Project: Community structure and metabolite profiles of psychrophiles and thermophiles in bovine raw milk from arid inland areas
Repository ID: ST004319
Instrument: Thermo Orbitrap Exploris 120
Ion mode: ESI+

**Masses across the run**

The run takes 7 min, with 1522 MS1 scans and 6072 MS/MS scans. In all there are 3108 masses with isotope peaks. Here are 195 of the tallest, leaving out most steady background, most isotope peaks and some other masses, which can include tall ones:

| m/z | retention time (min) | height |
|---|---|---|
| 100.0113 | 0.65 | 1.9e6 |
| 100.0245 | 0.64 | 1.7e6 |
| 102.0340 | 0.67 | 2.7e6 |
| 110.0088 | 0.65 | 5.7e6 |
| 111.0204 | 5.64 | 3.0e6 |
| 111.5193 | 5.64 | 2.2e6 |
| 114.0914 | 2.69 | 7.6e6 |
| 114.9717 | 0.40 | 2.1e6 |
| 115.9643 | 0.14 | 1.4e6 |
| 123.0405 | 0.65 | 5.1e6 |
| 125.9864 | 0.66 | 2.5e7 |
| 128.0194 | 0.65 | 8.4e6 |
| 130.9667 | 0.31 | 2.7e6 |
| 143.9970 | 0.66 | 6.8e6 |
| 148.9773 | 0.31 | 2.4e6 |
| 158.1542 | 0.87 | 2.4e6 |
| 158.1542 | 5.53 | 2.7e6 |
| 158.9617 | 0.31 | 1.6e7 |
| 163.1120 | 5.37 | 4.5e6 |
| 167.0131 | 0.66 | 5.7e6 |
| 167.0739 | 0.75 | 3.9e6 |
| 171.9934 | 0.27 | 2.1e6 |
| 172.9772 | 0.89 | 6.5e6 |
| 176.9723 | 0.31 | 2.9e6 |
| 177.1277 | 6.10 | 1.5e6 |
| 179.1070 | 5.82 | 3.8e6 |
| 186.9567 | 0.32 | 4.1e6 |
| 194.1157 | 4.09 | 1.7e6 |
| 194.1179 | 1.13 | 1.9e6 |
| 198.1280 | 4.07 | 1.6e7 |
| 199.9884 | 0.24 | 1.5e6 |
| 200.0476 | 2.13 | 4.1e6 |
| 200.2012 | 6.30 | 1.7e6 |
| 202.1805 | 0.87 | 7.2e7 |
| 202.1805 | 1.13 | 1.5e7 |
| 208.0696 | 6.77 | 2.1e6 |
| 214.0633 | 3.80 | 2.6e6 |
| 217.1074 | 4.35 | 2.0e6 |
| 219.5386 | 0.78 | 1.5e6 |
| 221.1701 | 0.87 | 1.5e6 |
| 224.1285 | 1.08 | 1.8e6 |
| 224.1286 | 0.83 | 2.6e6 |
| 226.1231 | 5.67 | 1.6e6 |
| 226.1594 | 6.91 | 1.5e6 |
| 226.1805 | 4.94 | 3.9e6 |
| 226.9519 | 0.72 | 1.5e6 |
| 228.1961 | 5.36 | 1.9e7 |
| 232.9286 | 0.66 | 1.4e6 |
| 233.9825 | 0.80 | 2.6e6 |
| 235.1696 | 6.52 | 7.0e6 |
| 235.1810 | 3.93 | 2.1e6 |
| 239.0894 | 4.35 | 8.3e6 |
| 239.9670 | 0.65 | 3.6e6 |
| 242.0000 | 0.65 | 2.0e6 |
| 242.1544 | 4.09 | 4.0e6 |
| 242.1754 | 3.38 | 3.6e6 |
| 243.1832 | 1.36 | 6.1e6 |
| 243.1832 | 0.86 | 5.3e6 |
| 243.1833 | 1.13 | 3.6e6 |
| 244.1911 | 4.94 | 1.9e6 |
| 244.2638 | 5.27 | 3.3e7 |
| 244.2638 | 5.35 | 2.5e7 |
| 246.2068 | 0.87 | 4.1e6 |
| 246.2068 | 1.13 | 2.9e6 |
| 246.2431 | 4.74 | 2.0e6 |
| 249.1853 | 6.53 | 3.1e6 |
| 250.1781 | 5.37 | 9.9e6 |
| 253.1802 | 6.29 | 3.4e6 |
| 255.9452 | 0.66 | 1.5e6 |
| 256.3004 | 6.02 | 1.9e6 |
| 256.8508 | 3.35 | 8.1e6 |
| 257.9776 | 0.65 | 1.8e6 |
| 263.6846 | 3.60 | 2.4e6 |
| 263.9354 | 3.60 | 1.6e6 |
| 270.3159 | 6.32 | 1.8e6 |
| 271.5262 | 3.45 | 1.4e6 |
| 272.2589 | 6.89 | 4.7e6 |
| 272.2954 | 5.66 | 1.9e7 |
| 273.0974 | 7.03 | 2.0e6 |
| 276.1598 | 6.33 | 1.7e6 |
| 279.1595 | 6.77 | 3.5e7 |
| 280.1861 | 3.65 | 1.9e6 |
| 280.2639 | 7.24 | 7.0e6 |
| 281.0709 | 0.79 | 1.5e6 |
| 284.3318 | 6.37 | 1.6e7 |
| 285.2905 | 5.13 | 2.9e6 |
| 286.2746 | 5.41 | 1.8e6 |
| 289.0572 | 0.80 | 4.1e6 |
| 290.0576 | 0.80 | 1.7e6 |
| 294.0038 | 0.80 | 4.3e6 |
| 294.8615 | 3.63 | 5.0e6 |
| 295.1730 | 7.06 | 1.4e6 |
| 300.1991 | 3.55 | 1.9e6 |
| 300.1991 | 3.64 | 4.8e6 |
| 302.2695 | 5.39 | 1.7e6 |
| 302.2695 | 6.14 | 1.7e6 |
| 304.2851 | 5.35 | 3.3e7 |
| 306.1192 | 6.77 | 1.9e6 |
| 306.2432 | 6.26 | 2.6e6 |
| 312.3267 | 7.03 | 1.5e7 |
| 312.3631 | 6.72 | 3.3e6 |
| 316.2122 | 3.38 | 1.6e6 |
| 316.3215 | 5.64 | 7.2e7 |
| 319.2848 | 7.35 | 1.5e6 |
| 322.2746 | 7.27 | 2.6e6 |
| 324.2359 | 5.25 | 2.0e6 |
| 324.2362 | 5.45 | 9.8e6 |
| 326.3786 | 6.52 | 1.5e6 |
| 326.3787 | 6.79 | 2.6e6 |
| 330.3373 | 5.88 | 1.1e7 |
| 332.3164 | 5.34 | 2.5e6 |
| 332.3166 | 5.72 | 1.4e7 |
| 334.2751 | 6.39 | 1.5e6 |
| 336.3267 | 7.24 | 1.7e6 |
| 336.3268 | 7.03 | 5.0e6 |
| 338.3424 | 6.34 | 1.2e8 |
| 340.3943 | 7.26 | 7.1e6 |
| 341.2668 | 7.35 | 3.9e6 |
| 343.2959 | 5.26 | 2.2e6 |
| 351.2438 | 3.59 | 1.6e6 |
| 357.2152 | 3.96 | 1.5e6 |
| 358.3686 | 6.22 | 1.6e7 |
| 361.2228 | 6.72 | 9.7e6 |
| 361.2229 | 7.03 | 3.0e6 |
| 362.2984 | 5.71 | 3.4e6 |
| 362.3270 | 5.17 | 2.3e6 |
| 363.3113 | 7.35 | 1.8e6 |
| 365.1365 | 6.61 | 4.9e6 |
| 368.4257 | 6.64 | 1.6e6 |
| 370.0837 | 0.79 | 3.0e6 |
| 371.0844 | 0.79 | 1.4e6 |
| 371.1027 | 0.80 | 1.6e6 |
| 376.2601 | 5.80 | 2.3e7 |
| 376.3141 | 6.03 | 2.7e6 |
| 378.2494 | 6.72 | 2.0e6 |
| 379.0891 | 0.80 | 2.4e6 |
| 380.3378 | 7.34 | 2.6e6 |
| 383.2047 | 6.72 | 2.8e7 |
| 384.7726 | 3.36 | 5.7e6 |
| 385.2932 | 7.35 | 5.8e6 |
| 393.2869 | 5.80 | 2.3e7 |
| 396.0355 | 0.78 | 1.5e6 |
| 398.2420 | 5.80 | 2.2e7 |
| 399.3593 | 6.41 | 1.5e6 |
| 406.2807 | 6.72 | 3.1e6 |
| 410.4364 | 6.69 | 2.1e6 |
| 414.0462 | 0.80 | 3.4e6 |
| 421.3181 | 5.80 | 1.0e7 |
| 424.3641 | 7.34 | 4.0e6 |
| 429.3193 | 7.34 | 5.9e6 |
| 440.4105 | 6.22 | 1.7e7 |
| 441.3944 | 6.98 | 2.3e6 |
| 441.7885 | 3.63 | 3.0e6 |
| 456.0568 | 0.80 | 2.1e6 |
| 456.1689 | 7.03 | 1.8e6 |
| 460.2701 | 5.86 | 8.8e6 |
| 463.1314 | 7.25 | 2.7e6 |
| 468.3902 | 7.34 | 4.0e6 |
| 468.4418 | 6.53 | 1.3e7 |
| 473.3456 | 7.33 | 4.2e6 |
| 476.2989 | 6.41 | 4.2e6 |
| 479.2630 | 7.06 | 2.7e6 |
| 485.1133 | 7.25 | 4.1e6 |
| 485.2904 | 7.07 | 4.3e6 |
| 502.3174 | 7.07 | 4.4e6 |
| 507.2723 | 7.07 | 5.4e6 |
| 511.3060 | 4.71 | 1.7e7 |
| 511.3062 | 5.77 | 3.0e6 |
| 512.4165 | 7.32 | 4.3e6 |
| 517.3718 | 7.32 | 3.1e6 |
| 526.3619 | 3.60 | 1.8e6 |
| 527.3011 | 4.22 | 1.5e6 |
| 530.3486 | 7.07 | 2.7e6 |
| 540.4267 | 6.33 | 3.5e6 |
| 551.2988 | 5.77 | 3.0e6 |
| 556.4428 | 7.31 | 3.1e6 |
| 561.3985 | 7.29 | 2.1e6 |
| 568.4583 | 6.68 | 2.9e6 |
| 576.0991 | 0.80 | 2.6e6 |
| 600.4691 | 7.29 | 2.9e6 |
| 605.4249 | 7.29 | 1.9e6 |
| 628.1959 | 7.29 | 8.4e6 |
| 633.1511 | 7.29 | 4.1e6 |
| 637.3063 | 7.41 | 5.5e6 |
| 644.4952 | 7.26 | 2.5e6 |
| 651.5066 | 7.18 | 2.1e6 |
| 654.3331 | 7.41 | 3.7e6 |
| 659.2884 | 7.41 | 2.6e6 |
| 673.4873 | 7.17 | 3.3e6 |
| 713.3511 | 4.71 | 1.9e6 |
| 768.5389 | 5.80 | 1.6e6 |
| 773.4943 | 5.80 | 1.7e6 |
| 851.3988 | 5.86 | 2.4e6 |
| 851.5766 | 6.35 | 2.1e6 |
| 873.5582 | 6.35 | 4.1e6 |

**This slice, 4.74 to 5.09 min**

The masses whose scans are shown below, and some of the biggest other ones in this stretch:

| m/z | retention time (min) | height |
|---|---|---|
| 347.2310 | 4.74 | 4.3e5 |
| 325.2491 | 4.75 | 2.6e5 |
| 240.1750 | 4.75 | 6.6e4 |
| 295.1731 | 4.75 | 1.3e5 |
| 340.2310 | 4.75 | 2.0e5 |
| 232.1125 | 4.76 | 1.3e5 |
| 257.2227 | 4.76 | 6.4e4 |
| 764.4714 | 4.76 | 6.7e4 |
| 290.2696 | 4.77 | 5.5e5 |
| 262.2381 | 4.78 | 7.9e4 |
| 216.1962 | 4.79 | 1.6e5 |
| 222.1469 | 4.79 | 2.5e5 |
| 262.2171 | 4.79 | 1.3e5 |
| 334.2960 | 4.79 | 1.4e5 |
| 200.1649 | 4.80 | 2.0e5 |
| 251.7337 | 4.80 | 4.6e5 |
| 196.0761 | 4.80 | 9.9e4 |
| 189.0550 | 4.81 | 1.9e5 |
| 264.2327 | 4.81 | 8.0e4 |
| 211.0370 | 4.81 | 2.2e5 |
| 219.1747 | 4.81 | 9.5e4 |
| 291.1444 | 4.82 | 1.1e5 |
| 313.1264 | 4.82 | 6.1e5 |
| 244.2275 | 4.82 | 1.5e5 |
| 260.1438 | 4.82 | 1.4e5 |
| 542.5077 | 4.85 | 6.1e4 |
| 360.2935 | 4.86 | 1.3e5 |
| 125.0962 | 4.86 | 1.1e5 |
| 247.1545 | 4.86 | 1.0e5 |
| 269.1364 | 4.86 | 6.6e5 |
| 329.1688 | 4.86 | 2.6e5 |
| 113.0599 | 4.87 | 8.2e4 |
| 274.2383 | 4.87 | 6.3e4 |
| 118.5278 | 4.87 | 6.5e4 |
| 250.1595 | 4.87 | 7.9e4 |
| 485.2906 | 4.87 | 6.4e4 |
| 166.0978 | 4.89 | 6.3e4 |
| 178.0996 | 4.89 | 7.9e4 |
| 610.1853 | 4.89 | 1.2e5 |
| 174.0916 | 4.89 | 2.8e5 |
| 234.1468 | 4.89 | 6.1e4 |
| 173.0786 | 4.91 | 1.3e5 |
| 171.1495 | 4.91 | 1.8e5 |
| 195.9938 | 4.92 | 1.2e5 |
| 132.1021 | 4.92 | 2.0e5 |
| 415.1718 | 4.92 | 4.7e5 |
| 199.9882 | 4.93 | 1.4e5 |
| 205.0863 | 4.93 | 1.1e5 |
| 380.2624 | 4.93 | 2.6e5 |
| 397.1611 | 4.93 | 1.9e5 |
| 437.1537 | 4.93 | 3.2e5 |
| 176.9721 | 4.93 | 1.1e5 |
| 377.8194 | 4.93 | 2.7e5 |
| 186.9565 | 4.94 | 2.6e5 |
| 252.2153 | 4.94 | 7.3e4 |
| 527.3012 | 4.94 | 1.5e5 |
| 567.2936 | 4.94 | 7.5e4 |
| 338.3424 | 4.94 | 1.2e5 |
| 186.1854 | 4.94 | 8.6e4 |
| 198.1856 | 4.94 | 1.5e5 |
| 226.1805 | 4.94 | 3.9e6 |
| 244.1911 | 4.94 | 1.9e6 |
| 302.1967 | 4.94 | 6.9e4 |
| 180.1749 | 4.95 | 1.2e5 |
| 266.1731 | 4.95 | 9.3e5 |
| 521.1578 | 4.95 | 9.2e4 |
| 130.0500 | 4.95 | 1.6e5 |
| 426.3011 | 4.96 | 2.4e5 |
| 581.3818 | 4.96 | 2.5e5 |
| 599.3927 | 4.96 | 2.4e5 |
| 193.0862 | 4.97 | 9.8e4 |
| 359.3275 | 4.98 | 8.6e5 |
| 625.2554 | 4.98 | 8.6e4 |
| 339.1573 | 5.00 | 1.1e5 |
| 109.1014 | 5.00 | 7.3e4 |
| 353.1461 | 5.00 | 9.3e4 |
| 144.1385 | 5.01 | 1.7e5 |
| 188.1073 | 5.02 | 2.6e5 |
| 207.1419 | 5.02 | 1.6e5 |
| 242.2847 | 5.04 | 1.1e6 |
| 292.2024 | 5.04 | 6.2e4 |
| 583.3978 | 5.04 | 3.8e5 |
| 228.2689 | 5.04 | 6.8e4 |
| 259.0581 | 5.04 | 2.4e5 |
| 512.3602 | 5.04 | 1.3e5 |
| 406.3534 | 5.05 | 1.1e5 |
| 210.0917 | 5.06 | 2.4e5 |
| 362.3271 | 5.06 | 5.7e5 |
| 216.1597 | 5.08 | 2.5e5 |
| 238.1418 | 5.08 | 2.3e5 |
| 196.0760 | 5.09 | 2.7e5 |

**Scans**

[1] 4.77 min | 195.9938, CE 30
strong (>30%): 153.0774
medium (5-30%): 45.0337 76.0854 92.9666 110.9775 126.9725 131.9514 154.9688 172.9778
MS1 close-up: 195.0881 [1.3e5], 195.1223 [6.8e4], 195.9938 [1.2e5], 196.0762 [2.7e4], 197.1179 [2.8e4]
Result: No annotation.

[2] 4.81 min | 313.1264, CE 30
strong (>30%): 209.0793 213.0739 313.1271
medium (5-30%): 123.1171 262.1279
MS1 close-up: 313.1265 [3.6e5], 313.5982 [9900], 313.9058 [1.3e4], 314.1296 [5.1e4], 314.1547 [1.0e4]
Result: Best ion formula, uncertain: C13H22NaO7+. Confidence 0.90.
Structure candidates for C13H22O7 [M+Na]+, most likely first: COC(=O)CC(C)OC(=O)CC(C)OC(=O)CC(C)O, p=0.28 | none of these, p=0.72

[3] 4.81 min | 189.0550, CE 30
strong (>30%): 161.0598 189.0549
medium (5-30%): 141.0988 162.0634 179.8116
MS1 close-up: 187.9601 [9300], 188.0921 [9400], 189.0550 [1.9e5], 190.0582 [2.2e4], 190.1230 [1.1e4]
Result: Composition C11H9O3+; not identified further. Confidence 0.97.

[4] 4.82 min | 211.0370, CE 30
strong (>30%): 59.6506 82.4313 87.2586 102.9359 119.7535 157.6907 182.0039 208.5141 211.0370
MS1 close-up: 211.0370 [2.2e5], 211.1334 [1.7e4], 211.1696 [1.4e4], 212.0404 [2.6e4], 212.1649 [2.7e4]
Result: Composition C11H8NaO3+; not identified further. Another ion of the same compound would help confirm this. Much of the strong signal is not assigned to this ion.

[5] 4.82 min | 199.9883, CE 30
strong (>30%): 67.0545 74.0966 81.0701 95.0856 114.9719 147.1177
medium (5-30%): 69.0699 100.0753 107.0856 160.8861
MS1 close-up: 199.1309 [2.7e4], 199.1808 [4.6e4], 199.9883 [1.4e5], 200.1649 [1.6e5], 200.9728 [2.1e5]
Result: Reads as iron adduct ion (FeC5H8N2O3+). A better scan would help confirm this. Confidence 0.93. The spectrum may be mixed.

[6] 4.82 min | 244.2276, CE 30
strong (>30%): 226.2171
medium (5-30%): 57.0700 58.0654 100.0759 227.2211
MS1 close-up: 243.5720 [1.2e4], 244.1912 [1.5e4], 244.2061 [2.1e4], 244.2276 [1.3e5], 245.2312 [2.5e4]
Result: Ion C14H30NO2+, likely [M+H]+ of C14H29NO2; structure open. Confidence 0.94.

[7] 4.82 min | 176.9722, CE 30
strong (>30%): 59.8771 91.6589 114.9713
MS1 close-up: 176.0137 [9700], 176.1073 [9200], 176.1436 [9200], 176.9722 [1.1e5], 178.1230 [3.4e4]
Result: Likely inorganic or metal-containing ion. A better scan would help confirm this. Confidence 0.78.

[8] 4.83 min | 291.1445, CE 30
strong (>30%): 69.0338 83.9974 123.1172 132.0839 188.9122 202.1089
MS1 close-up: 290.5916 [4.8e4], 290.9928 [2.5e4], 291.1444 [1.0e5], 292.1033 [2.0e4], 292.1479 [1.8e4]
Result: Best ion formula, uncertain: C13H23O7+. A better scan would help confirm this. Much of the strong signal is not assigned to this ion. The spectrum may be mixed.

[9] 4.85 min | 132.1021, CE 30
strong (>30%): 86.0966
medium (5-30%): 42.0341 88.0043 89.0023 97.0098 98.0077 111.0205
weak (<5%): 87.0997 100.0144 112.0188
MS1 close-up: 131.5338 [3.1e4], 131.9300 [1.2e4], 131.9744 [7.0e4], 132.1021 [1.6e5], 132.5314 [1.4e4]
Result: Ion C6H14NO2+, likely [M+H]+ of C6H13NO2; structure open. Confidence 0.97. Likely class: Carboxylic acids and derivatives.
Structure candidates for C6H13NO2 [M+H]+, most likely first: Leucine, CC(C)CC(N)C(=O)O, p=0.13 | Isoleucine, CCC(C)C(N)C(=O)O, p=0.06 | Norleucine, CCCCC(N)C(=O)O, p=0.04 | none of these, p=0.77

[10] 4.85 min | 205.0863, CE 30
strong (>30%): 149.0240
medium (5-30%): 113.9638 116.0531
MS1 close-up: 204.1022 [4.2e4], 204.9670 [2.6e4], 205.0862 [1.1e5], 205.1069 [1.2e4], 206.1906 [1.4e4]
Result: Composition C12H13O3+; not identified further. Confidence 0.95.
Structure candidates for C12H14O4 [M+H-H2O]+, most likely first: Monobutyl phthalate, CCCCOC(=O)c1ccccc1C(=O)O, p=0.10 | none of these, p=0.90

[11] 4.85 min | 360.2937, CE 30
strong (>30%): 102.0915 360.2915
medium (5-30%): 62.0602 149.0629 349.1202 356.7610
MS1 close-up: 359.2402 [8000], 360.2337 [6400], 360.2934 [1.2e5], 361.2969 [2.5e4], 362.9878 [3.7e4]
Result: Small ions: 102.0915 C5H12NO+, 62.0602 C2H8NO+. Candidate ion formulas, none certain: C20H42NO2S+ 0.19.

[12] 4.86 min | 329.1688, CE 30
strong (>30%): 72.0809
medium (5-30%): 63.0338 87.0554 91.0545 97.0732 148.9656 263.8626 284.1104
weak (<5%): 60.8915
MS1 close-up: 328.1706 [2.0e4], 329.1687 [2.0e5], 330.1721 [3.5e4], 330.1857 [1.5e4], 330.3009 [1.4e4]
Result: Losses from the precursor: C2H7N to 284.1104. Ion C19H25N2OS+, likely [M+H]+ of C19H24N2OS; structure open. Confidence 0.84.

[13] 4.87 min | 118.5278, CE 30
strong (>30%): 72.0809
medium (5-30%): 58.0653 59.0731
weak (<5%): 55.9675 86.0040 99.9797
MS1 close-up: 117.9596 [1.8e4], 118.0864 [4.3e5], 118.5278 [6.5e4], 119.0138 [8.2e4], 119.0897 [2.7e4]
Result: No annotation. The spectrum may be mixed.

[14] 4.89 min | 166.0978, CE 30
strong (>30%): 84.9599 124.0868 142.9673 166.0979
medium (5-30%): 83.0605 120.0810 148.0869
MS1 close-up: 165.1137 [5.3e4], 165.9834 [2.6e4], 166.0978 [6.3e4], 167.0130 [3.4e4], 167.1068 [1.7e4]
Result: Losses from the precursor: H2O to 148.0869, C2H2O to 124.0868. Ion C8H12N3O+, likely [M+H]+ of C8H11N3O; structure open. Confidence 0.84.

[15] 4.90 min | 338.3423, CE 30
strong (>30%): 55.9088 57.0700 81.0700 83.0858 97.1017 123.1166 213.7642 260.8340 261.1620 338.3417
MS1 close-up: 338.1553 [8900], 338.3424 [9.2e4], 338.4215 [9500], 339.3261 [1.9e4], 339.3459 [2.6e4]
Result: Composition C22H44NO+; not identified further. Confidence 0.92.

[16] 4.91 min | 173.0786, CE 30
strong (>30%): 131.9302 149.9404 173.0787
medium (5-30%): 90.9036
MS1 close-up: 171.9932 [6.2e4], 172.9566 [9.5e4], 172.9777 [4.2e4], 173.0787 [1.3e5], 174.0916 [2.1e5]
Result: Likely inorganic or metal-containing ion. Confidence 0.80. The spectrum may be mixed.

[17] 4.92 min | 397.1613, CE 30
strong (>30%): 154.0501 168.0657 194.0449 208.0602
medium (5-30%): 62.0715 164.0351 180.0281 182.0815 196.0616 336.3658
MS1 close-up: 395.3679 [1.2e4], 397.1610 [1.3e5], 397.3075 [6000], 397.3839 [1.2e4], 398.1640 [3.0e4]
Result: Composition C18H25N2O8+; not identified further. Confidence 0.91.

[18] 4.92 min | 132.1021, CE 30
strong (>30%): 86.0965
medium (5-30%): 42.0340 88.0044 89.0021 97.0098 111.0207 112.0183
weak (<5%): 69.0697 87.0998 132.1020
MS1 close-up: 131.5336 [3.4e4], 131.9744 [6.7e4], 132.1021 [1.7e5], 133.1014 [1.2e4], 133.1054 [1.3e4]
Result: Ion C6H14NO2+, likely [M+H]+ of C6H13NO2; structure open. Confidence 0.97.
Structure candidates for C6H13NO2 [M+H]+, most likely first: Leucine, CC(C)CC(N)C(=O)O, p=0.13 | Isoleucine, CCC(C)C(N)C(=O)O, p=0.06 | Norleucine, CCCCC(N)C(=O)O, p=0.04 | none of these, p=0.77

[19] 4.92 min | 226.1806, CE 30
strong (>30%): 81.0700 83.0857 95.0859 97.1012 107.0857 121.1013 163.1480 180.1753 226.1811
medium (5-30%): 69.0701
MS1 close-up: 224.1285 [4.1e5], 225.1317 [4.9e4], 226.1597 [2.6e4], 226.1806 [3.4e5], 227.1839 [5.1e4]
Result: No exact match. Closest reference: FA 13:1;O2 ([M+H-H2O]+ 227.1642), shifted by -0.9840 (+HN -O). Ion formula C13H24NO2+. Likely change: O replaced by NH (such as acid to amide). The scaffold is a hypothesis.

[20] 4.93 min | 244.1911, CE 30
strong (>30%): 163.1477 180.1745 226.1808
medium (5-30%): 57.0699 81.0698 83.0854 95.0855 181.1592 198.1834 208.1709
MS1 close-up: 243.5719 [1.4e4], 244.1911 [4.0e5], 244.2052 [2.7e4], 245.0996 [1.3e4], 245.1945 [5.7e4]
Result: Ion C13H26NO3+, likely [M+H]+ of C13H25NO3; structure open. Confidence 0.96. Likely class: Fatty Acyls.
Structure candidates for C13H25NO3 [M+H]+, most likely first: 13-amino-13-oxotridecanoic acid, NC(=O)CCCCCCCCCCCC(=O)O (in silico), p=0.21 | none of these, p=0.79

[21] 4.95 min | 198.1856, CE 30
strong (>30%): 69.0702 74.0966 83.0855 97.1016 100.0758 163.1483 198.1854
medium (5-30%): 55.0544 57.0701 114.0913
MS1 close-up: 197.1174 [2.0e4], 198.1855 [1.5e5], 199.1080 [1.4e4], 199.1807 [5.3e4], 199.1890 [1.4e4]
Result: Composition C12H24NO+; not identified further. Confidence 1.00.

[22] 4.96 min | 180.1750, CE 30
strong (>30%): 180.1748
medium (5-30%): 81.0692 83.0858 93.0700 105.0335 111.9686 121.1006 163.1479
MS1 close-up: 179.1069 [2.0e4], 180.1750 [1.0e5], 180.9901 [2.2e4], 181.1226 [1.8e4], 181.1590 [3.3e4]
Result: Comes out with scan 20, whose fragments include this mass, so it may be a piece broken off in the ion source. Going by this scan only: Composition C12H22N+; not identified further. May be an in-source fragment. Confidence 1.00.

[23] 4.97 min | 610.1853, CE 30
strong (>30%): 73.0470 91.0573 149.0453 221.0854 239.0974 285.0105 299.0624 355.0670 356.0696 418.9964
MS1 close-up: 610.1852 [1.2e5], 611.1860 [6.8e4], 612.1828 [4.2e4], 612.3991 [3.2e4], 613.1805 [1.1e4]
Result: Likely siloxane background ion. Confidence 0.95.

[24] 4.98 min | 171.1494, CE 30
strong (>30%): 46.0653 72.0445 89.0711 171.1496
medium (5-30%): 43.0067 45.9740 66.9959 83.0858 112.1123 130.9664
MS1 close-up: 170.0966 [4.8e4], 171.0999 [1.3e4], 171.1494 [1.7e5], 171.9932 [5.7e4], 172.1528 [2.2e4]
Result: [M+H]+ of C9H18N2O, probably 3-Cyclohexyl-1,1-dimethylurea, CN(C)C(=O)NC1CCCCC1. Confidence 0.89. Likely class: Organic carbonic acids and derivatives.
Structure candidates for C9H18N2O [M+H]+, most likely first: 3-Cyclohexyl-1,1-dimethylurea, CN(C)C(=O)NC1CCCCC1, p=0.89 | none of these, p=0.11

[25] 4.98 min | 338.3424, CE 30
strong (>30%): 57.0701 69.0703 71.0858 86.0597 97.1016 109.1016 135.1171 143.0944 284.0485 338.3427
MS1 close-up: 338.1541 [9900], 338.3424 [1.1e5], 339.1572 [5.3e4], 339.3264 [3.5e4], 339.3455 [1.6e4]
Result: Best ion formula, uncertain: C22H44NO+. Confidence 0.73.
Structure candidates for C22H43NO [M+H]+, most likely first: 4-[(Z)-octadec-9-enyl]morpholine, CCCCCCCCC=CCCCCCCCCN1CCOCC1, p=0.11 | none of these, p=0.89

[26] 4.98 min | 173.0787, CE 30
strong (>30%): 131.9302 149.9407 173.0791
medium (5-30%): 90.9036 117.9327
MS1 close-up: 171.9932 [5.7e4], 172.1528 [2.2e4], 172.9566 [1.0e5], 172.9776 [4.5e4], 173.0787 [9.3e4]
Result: Likely inorganic or metal-containing ion. A better scan would help confirm this. Confidence 0.78. The spectrum may be mixed.

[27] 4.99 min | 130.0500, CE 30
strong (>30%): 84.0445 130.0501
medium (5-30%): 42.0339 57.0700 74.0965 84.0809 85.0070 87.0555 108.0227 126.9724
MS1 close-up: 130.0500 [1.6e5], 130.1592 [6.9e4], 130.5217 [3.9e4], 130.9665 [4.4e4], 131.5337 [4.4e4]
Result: Losses from the precursor: CH2O2 to 84.0445. [M+H]+ of C5H7NO3, probably Pyroglutamic acid, O=C1CCC(C(=O)O)N1. Confidence 0.73. The spectrum may be mixed.
Structure candidates for C5H7NO3 [M+H]+, most likely first: Pyroglutamic acid, O=C1CCC(C(=O)O)N1, p=0.73 | none of these, p=0.27

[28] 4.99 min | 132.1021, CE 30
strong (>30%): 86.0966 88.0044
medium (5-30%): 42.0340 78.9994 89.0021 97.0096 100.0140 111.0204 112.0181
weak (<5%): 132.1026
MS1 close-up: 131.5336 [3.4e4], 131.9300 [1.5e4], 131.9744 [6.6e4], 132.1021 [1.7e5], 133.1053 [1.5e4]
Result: Composition C6H14NO2+; not identified further. Confidence 1.00. Likely class: Carboxylic acids and derivatives. May be an in-source fragment.

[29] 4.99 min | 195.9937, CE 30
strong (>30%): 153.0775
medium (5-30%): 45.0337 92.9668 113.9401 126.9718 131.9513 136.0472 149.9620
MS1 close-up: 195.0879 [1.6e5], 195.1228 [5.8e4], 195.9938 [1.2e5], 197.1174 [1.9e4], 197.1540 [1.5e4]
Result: No confident match or formula.

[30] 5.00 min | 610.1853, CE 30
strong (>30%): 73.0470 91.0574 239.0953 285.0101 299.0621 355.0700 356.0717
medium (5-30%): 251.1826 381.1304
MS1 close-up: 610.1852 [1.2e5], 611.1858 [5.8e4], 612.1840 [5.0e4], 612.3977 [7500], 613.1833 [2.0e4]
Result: Likely siloxane background ion. A better scan would help confirm this. Confidence 0.93.

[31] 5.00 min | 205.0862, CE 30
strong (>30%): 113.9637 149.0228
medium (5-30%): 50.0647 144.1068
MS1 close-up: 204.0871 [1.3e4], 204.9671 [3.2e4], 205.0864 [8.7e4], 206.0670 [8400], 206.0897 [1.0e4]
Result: Composition C12H13O3+; not identified further. Confidence 0.95.

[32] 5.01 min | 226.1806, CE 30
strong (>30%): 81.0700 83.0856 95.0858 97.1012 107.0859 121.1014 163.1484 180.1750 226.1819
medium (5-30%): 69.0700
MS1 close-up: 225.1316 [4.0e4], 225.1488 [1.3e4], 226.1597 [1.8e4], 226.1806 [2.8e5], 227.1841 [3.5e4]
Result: Elutes with scan 20, and the two masses fit one molecule, C13H25NO3, as [M+H]+ there and [M+H-H2O]+ here. So this ion is probably C13H24NO2+.

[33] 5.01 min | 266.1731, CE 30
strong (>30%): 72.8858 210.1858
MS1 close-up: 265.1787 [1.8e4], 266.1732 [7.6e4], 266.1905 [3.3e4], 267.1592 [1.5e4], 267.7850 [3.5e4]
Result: Appears at about the same time as scan 20, and together they fit one molecule, C13H25NO3, as [M+H]+ there and [M+Na]+ here. Tentatively N-Undecanoylglycine, CCCCCCCCCCC(=O)NCC(=O)O or a related isomer (C13H25NO3, [M+Na]+). Another ion of the same compound would help confirm this. Confidence 0.69.

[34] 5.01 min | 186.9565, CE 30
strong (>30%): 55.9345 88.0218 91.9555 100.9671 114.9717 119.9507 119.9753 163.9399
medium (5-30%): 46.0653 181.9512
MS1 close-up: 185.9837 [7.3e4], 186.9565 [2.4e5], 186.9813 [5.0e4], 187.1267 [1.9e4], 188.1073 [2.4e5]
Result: Likely inorganic or metal-containing ion. Confidence 0.80.

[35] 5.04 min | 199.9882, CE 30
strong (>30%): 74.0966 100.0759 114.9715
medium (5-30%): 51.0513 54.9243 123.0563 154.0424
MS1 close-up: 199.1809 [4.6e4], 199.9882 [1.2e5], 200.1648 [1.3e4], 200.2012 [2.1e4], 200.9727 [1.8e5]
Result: Reads as iron adduct ion (FeC5H8N2O3+). A better scan would help confirm this. Confidence 0.93.

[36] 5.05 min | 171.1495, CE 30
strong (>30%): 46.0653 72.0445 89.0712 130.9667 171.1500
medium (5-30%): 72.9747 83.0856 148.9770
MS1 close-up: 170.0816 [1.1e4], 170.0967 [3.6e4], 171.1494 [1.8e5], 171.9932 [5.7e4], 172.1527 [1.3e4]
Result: [M+H]+ of C9H18N2O, probably 3-Cyclohexyl-1,1-dimethylurea, CN(C)C(=O)NC1CCCCC1. Confidence 0.89.
Structure candidates for C9H18N2O [M+H]+, most likely first: 3-Cyclohexyl-1,1-dimethylurea, CN(C)C(=O)NC1CCCCC1, p=0.89 | none of these, p=0.11

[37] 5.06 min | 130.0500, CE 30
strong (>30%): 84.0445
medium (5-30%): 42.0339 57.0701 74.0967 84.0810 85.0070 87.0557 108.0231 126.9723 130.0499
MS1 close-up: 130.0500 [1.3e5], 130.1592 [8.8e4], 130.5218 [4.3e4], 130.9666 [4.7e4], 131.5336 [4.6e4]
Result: Losses from the precursor: CH2O2 to 84.0445. [M+H]+ of C5H7NO3, probably Pyroglutamic acid, O=C1CCC(C(=O)O)N1. Confidence 0.73. Likely class: Carboxylic acids and derivatives. The spectrum may be mixed.
Structure candidates for C5H7NO3 [M+H]+, most likely first: Pyroglutamic acid, O=C1CCC(C(=O)O)N1, p=0.73 | none of these, p=0.27

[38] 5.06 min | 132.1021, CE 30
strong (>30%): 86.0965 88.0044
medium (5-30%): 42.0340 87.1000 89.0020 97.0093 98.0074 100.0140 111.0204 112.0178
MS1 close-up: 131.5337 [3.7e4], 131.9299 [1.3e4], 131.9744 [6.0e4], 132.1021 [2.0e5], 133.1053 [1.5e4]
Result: Losses from the precursor: CH2O2 to 86.0965. Composition C6H14NO2+; not identified further. May be an in-source fragment. Much of the strong signal is not assigned to this ion.

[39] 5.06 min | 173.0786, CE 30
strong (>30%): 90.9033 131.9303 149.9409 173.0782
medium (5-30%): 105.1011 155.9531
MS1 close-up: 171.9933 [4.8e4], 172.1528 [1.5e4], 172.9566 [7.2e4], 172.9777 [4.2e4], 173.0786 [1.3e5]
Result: Likely inorganic or metal-containing ion. A better scan would help confirm this. Confidence 0.78.

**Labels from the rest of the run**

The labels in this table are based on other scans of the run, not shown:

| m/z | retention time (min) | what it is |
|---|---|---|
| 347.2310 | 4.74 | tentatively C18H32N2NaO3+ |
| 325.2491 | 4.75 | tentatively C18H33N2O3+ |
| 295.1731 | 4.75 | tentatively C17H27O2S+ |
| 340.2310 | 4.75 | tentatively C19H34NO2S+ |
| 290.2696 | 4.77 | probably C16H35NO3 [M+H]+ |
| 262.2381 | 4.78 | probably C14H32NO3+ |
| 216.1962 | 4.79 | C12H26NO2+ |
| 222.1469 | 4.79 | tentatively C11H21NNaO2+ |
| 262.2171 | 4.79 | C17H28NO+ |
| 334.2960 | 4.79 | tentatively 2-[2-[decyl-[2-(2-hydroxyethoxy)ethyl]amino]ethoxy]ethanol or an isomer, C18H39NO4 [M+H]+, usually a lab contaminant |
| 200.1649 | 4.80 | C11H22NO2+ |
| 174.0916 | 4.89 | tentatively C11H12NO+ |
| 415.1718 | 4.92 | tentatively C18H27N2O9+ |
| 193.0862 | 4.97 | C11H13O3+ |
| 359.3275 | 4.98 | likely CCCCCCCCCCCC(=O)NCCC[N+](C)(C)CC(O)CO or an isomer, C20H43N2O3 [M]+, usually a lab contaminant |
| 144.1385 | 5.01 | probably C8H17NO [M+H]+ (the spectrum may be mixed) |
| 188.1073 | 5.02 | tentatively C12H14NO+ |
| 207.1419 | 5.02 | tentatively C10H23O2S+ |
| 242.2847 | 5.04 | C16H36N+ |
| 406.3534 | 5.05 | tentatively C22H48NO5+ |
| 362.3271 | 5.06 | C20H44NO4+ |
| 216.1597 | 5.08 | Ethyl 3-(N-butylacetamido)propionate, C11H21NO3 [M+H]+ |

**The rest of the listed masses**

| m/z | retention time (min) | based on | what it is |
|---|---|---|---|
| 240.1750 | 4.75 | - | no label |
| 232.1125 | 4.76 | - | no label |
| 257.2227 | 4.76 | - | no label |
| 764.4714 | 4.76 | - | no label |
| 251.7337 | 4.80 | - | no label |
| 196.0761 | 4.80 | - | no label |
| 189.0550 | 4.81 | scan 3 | C11H9O3+ |
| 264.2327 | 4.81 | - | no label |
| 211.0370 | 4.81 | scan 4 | probably C11H8NaO3+ (the spectrum may be mixed) |
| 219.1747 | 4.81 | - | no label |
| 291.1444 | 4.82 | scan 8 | tentatively C13H23O7+ (the spectrum may be mixed) |
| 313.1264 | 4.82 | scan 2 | tentatively C13H22NaO7+ |
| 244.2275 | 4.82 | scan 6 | probably C14H29NO2 [M+H]+ |
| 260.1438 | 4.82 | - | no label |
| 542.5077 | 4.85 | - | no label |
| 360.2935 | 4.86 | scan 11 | no label |
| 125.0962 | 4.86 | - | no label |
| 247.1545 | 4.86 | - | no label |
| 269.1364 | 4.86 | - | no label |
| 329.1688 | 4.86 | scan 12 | probably C19H24N2OS [M+H]+ |
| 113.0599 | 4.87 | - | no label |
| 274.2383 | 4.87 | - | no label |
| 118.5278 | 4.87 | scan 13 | no label |
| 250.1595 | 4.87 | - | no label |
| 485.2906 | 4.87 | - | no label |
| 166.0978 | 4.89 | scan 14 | probably C8H11N3O [M+H]+ |
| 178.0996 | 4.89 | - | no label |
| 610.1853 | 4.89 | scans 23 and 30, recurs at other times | probably a siloxane background ion (perhaps background, or a peak's tail) |
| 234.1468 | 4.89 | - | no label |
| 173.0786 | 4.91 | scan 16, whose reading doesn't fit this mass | no label |
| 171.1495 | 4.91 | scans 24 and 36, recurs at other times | likely 3-Cyclohexyl-1,1-dimethylurea, C9H18N2O [M+H]+ (perhaps background, or a peak's tail) |
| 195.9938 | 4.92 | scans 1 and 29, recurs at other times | no label (perhaps background, or a peak's tail) |
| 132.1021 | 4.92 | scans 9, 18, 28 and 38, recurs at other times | probably C6H13NO2 [M+H]+ (perhaps background, or a peak's tail) |
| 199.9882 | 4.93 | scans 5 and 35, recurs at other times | probably an iron adduct ion (perhaps background, or a peak's tail) |
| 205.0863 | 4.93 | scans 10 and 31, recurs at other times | C12H13O3+ (perhaps background, or a peak's tail) |
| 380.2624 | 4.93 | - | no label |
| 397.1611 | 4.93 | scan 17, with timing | probably [M+H-H2O]+ of the molecule that gives 415.1718 (tentatively C18H26N2O9) |
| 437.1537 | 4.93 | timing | probably [M+Na]+ of the molecule that gives 415.1718 (tentatively C18H26N2O9) |
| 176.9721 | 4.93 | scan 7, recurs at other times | probably an inorganic or metal-containing ion (perhaps background, or a peak's tail) |
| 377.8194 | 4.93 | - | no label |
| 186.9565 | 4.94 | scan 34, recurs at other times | probably an inorganic or metal-containing ion (perhaps background, or a peak's tail) |
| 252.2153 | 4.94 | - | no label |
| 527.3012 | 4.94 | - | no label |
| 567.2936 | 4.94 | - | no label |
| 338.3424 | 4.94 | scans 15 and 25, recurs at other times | C22H44NO+ (perhaps background, or a peak's tail) |
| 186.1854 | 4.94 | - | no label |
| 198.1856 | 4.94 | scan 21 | C12H24NO+ |
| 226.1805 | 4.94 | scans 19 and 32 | C13H24NO2+ |
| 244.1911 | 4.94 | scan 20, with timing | probably [M+H]+ of the molecule that gives 266.1731 (tentatively N-Undecanoylglycine or an isomer) |
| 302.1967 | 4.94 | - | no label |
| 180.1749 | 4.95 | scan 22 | C12H22N+ |
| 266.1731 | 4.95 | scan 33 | tentatively N-Undecanoylglycine or an isomer, C13H25NO3 [M+Na]+ |
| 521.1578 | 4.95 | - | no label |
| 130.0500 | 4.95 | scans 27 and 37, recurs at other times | likely Pyroglutamic acid, C5H7NO3 [M+H]+ (the spectrum may be mixed) (perhaps background, or a peak's tail) |
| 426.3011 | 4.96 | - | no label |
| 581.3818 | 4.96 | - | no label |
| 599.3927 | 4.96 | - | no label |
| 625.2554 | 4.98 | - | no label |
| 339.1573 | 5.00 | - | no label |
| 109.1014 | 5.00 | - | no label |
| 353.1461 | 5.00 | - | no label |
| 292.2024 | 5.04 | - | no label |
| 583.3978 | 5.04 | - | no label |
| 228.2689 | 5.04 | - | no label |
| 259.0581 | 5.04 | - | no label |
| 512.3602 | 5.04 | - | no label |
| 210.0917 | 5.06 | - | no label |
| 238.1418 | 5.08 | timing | probably [M+Na]+ of the molecule that gives 216.1597 (Ethyl 3-(N-butylacetamido)propionate) |
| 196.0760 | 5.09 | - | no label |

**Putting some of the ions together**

- At 4.92 min, 3 masses probably come from one molecule, C18H26N2O9: 415.1718 [M+H]+, 437.1537 [M+Na]+ and 397.1611 [M+H-H2O]+.
- At 4.95 min, 2 masses probably come from one molecule, tentatively N-Undecanoylglycine or an isomer (C13H25NO3): 266.1731 [M+Na]+ and 244.1911 [M+H]+.
- At 5.08 min, 2 masses probably come from one molecule, Ethyl 3-(N-butylacetamido)propionate (C11H21NO3): 216.1597 [M+H]+ and 238.1418 [M+Na]+.